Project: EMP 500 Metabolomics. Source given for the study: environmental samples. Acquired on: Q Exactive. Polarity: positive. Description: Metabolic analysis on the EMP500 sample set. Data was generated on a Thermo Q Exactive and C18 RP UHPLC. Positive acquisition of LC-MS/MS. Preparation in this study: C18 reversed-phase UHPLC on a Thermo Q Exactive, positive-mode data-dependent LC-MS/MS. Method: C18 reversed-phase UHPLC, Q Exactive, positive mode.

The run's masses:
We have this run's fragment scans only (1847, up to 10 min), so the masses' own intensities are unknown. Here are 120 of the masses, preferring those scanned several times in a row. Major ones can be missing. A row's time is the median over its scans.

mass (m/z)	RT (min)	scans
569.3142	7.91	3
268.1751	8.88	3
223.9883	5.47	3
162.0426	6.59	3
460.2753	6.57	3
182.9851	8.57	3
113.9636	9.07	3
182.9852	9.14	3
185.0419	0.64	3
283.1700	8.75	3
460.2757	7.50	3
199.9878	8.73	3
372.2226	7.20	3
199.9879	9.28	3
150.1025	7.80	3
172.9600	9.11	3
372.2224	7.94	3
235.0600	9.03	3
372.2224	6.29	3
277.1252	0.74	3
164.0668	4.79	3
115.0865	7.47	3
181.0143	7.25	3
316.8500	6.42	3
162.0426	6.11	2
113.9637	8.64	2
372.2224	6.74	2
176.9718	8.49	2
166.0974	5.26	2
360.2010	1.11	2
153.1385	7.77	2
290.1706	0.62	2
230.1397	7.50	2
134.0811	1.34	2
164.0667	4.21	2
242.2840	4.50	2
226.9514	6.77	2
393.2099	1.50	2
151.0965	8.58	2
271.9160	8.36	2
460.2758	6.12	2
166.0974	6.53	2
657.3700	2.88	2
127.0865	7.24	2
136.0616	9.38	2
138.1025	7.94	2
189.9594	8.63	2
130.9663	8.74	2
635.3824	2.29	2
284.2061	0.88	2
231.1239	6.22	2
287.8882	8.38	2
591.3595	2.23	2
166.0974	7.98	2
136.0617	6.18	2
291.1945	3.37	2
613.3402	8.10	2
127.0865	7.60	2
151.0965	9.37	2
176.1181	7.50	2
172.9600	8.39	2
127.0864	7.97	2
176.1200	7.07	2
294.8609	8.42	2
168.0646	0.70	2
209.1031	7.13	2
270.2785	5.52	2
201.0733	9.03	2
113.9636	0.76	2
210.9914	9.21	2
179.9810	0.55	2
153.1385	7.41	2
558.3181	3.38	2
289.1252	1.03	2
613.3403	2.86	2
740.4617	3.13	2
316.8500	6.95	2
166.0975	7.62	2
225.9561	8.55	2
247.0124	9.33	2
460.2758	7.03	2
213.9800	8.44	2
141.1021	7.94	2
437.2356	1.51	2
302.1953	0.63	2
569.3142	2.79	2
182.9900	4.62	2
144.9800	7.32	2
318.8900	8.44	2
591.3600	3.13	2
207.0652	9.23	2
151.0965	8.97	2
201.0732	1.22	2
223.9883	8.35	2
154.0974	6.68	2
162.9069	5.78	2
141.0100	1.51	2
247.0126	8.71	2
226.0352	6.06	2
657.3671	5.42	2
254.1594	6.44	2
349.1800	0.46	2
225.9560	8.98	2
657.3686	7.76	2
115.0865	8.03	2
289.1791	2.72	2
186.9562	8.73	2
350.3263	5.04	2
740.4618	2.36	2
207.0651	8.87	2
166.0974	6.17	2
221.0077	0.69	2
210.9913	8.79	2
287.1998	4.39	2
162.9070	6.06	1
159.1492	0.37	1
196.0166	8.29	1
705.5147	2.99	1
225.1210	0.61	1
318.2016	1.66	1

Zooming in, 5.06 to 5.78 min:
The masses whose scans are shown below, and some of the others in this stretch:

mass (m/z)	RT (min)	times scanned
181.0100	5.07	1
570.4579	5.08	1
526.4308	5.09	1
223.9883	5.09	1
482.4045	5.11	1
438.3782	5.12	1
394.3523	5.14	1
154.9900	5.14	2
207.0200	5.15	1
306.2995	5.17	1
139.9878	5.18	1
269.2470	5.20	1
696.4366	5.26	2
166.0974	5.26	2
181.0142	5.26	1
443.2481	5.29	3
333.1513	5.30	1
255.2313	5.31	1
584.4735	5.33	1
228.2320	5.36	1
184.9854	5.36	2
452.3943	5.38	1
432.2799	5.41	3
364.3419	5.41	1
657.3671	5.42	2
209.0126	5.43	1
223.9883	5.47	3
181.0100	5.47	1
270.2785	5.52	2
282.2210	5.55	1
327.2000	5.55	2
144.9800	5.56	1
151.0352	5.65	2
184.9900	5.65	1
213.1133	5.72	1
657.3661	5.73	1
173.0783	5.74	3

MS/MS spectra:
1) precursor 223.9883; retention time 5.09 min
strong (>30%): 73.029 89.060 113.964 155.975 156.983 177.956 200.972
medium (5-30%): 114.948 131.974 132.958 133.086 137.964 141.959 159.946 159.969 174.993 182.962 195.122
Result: Reads as inorganic or metal-containing ion.

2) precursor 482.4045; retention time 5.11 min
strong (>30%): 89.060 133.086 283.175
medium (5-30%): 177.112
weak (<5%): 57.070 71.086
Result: C25H56NO7+; most likely C25H52O7 as [M+NH4]+. No structure assigned. Class: Organooxygen compounds.
Peak assignments:
  283.175 = C12H27O7+ (loss of C13H29N)
  71.086 = C5H11+
  57.070 = C4H9+
Structure candidates for C25H52O7 [M+NH4]+, most likely first:
  CCCCCCCCCCCCCOCCOCCOCCOCCOCCOCCO, p=0.27
  CCCCCCCCCCCC(C)OCCOCCOCCOCCOCCOCCO (in silico), p=0.08
  something else, p=0.65

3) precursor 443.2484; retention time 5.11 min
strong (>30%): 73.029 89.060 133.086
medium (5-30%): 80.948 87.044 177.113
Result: C19H39O11+; most likely C19H38O11 as [M+H]+. No structure assigned.
Peak assignments:
  177.113 = C8H17O4+
  89.060 = C4H9O2+
  87.044 = C4H7O2+
  73.029 = C3H5O2+
Structure candidates for C19H38O11 [M+H]+, most likely first:
  O=COCCOCCOCCOCCOCCOCCOCCOCCOCCO (in silico), p=0.17
  O=C(O)CCOCCOCCOCCOCCOCCOCCOCCOCCO, p=0.05
  something else, p=0.78

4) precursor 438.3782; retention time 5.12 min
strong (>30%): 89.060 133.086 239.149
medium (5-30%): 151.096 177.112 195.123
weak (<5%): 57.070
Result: C23H52NO6+; most likely C23H48O6 as [M+NH4]+. No structure assigned. Class: Organooxygen compounds.
Peak assignments:
  239.149 = C10H23O6+ (loss of C13H29N)
  195.123 = C8H19O5+
  151.096 = C6H15O4+
  57.070 = C4H9+
Structure candidates for C23H48O6 [M+NH4]+, most likely first:
  2-[2-[2-[2-(2-tridecoxyethoxy)ethoxy]ethoxy]ethoxy]ethanol, CCCCCCCCCCCCCOCCOCCOCCOCCOCCO, p=0.20
  CCCCCCCCCCCC(C)OCCOCCOCCOCCOCCO (in silico), p=0.11
  something else, p=0.69

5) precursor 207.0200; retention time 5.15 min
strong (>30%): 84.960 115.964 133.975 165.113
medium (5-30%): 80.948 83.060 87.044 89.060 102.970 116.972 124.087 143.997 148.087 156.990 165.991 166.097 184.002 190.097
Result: Not annotated.

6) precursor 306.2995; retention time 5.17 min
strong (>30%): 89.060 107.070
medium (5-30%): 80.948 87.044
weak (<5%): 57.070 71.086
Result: Tentatively 2-(2-tridecoxyethoxy)ethanol, CCCCCCCCCCCCCOCCOCCO or a related isomer (C17H36O3, [M+NH4]+).
Peak assignments:
  107.070 = C4H11O3+ (loss of C13H29N)
  87.044 = C4H7O2+
  71.086 = C5H11+
  57.070 = C4H9+

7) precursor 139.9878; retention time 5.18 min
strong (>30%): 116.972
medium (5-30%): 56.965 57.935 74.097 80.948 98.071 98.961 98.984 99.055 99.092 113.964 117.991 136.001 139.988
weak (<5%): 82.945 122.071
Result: Likely nickel adduct ion: NiC4H6N2+.

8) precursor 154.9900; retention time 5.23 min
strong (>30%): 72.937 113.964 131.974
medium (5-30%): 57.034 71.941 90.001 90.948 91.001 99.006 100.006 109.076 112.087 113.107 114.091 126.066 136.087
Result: Likely iron adduct ion: FeC4H7N2O+.

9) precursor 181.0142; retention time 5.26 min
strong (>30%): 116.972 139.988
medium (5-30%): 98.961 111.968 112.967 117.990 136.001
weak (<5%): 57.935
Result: Reads as inorganic or metal-containing ion.

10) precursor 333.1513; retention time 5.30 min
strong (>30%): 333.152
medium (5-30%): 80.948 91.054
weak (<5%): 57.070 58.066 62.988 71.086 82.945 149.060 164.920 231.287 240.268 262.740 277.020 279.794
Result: Ion formula probably C13H26NaO8+. This ion alone may not settle the call.

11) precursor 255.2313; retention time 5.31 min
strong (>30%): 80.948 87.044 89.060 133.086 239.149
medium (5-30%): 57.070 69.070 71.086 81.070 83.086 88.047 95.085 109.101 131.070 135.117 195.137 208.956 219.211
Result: C16H31O2+; most likely C16H30O2 as [M+H]+. No structure assigned.
Peak assignments:
  219.211 = C16H27+ (loss of 2 H2O)
  135.117 = C10H15+
  109.101 = C8H13+ (loss of C8H18O2)
  95.085 = C7H11+ (loss of C9H20O2)
  87.044 = C4H7O2+ (loss of C12H24)
  83.086 = C6H11+ (loss of C10H20O2)
  81.070 = C6H9+ (loss of C10H22O2)
  71.086 = C5H11+ (loss of C11H20O2)
  69.070 = C5H9+ (loss of C11H22O2)
  57.070 = C4H9+ (loss of C12H22O2)

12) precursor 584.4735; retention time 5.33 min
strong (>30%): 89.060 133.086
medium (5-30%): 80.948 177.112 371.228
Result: Tentatively CCCCCCCCCCCCCCOCCOCCOCCOCCOCCOCCOCCOCCO or a related isomer (C30H62O9, [M+NH4]+). Class: Organooxygen compounds.
Peak assignments:
  371.228 = C16H35O9+
  177.112 = C8H17O4+
  89.060 = C4H9O2+

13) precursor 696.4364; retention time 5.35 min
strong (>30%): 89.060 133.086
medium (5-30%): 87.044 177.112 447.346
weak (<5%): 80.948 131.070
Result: [M+NH4]+ of C30H62O16, probably HO-PEG15-OH, OCCOCCOCCOCCOCCOCCOCCOCCOCCOCCOCCOCCOCCOCCOCCO. Class: Organooxygen compounds.
Peak assignments:
  177.112 = C8H17O4+ (piece *CCOCCOCCOCCO)
  131.070 = C6H11O3+
  89.060 = C4H9O2+ (piece *CCOCCO)
  87.044 = C4H7O2+
Structure candidates for C30H62O16 [M+NH4]+, most likely first:
  HO-PEG15-OH, OCCOCCOCCOCCOCCOCCOCCOCCOCCOCCOCCOCCOCCOCCOCCO, p=0.89
  something else, p=0.11

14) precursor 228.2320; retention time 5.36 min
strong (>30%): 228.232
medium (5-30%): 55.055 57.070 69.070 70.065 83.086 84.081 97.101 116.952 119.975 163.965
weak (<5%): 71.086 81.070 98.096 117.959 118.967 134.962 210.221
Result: C14H30NO+; most likely C14H29NO as [M+H]+. No structure assigned.
Peak assignments:
  228.232 = precursor
  210.221 = C14H28N+ (loss of H2O)
  98.096 = C6H12N+ (loss of C8H18O)
  97.101 = C7H13+ (loss of C7H17NO)
  84.081 = C5H10N+ (loss of C9H20O)
  83.086 = C6H11+ (loss of C8H19NO)
  81.070 = C6H9+
  71.086 = C5H11+ (loss of C9H19NO)
  70.065 = C4H8N+ (loss of C10H22O)
  69.070 = C5H9+ (loss of C9H21NO)
  57.070 = C4H9+ (loss of C10H21NO)
  55.055 = C4H7+ (loss of C10H23NO)

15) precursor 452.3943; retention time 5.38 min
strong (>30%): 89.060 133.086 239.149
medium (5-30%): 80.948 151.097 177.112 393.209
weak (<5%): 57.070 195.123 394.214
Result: Likely CCCCCCCCCCCCCCOCCOCCOCCOCCOCCO or a close isomer (C24H50O6, [M+NH4]+). Class: Organooxygen compounds.
Peak assignments:
  239.149 = C10H23O6+
  195.123 = C8H19O5+
  151.097 = C6H15O4+
  57.070 = C4H9+

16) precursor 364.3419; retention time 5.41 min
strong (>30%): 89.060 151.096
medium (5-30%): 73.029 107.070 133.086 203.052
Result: Tentatively 2-[2-(2-tetradecoxyethoxy)ethoxy]ethanol, CCCCCCCCCCCCCCOCCOCCOCCO or a related isomer (C20H42O4, [M+NH4]+). Class: Organooxygen compounds.
Peak assignments:
  151.096 = C6H15O4+
  107.070 = C4H11O3+
  73.029 = C3H5O2+

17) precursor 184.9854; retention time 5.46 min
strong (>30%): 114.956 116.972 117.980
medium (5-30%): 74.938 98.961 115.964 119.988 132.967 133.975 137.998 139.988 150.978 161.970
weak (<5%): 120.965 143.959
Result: Reads as inorganic or metal-containing ion.

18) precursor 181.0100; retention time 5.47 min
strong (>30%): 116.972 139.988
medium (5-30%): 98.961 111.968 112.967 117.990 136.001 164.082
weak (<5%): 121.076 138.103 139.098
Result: Reads as inorganic or metal-containing ion.

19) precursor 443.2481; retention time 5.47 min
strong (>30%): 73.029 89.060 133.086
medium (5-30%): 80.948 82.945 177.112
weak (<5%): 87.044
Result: C19H39O11+; most likely C19H38O11 as [M+H]+. No structure assigned.
Peak assignments:
  177.112 = C8H17O4+
  89.060 = C4H9O2+
  87.044 = C4H7O2+
  73.029 = C3H5O2+
Structure candidates for C19H38O11 [M+H]+, most likely first:
  O=COCCOCCOCCOCCOCCOCCOCCOCCOCCO (in silico), p=0.17
  O=C(O)CCOCCOCCOCCOCCOCCOCCOCCOCCO, p=0.05
  something else, p=0.78

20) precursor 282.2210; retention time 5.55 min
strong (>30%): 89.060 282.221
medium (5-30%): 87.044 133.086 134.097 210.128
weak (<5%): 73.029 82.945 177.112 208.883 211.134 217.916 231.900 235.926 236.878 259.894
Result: Ion formula probably C20H28N+. This scan alone may not settle the call.

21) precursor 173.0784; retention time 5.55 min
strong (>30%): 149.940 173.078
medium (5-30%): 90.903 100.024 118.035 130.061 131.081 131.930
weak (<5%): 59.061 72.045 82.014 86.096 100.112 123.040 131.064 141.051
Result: Ion formula probably C6H14NaO4+. This ion alone may not settle the call.

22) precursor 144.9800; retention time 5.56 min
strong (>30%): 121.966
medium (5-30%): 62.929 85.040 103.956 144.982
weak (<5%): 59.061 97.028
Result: Reads as inorganic or metal-containing ion. This scan alone may not settle the call.

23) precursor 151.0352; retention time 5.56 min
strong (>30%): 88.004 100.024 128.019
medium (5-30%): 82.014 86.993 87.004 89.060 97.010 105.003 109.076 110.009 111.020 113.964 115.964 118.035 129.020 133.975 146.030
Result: Likely magnesium adduct ion: MgC5H7N2O2+. This scan alone may not settle the call.

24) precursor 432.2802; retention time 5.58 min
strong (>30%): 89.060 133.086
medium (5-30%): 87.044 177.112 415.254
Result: [M+NH4]+ of C18H38O10, probably Nonaethylene glycol, OCCOCCOCCOCCOCCOCCOCCOCCOCCO. Class: Organooxygen compounds.
Peak assignments:
  415.254 = C18H39O10+ (loss of NH3)
  177.112 = C8H17O4+ (piece *CCOCCOCCOCCO)
  89.060 = C4H9O2+ (piece *CCOCCO)
  87.044 = C4H7O2+
Structure candidates for C18H38O10 [M+NH4]+, most likely first:
  Nonaethylene glycol, OCCOCCOCCOCCOCCOCCOCCOCCOCCO, p=0.88
  something else, p=0.12

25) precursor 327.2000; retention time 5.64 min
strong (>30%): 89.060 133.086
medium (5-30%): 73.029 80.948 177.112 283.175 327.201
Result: [M+H]+ of C14H30O8, probably heptaethylene glycol, OCCOCCOCCOCCOCCOCCOCCO. Class: Organooxygen compounds.
Peak assignments:
  327.201 = precursor
  283.175 = C12H27O7+ (loss of C2H4O)
  177.112 = C8H17O4+ (piece *CCOCCOCCOCCO)
  89.060 = C4H9O2+ (piece *CCOCCO)
  73.029 = C3H5O2+
Structure candidates for C14H30O8 [M+H]+, most likely first:
  heptaethylene glycol, OCCOCCOCCOCCOCCOCCOCCO, p=0.74
  something else, p=0.26

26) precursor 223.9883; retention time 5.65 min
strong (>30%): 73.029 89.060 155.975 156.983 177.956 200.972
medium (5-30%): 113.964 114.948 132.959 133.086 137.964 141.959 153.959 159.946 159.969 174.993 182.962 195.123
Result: Reads as inorganic or metal-containing ion.

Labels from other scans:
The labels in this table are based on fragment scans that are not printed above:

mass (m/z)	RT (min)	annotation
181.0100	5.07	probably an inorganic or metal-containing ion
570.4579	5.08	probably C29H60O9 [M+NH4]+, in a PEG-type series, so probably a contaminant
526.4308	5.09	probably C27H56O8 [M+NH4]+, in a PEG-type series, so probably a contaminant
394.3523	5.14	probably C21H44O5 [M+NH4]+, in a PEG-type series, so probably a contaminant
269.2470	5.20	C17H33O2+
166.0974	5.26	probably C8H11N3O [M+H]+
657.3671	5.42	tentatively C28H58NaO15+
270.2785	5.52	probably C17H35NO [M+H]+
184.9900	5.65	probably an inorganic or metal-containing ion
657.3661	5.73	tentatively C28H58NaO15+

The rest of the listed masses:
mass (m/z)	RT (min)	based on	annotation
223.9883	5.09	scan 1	probably an inorganic or metal-containing ion
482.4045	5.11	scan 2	probably C25H52O7 [M+NH4]+, in a PEG-type series, so probably a contaminant
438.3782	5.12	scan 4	probably C23H48O6 [M+NH4]+, in a PEG-type series, so probably a contaminant
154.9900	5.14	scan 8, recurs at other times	probably an iron adduct ion (perhaps background, or a peak's tail)
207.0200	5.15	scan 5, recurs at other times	unassigned (perhaps background, or a peak's tail)
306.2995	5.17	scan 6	tentatively 2-(2-tridecoxyethoxy)ethanol or an isomer, C17H36O3 [M+NH4]+, usually a lab contaminant
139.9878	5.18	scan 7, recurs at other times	probably a nickel adduct ion (perhaps background, or a peak's tail)
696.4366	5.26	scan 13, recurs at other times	likely HO-PEG15-OH, C30H62O16 [M+NH4]+, usually a lab contaminant (perhaps background, or a peak's tail)
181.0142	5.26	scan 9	probably an inorganic or metal-containing ion
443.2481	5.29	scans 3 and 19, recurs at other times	probably C19H38O11 [M+H]+ (perhaps background, or a peak's tail)
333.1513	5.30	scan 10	tentatively C13H26NaO8+
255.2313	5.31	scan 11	probably C16H30O2 [M+H]+
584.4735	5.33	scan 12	tentatively CCCCCCCCCCCCCCOCCOCCOCCOCCOCCOCCOCCOCCO or an isomer, C30H62O9 [M+NH4]+, usually a lab contaminant
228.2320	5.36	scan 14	probably C14H29NO [M+H]+
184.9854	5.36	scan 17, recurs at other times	probably an inorganic or metal-containing ion (perhaps background, or a peak's tail)
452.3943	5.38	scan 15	likely CCCCCCCCCCCCCCOCCOCCOCCOCCOCCO or an isomer, C24H50O6 [M+NH4]+, usually a lab contaminant
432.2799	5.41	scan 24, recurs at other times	likely Nonaethylene glycol, C18H38O10 [M+NH4]+, usually a lab contaminant (perhaps background, or a peak's tail)
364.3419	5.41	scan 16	tentatively 2-[2-(2-tetradecoxyethoxy)ethoxy]ethanol or an isomer, C20H42O4 [M+NH4]+, usually a lab contaminant
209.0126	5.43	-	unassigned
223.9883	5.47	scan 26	probably an inorganic or metal-containing ion
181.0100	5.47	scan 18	probably an inorganic or metal-containing ion
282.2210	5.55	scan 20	tentatively C20H28N+
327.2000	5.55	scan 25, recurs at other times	likely heptaethylene glycol, C14H30O8 [M+H]+, usually a lab contaminant (perhaps background, or a peak's tail)
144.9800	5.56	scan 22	probably an inorganic or metal-containing ion
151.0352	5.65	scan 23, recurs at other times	probably a magnesium adduct ion (perhaps background, or a peak's tail)
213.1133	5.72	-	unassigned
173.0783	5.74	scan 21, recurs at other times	tentatively C6H14NaO4+ (perhaps background, or a peak's tail)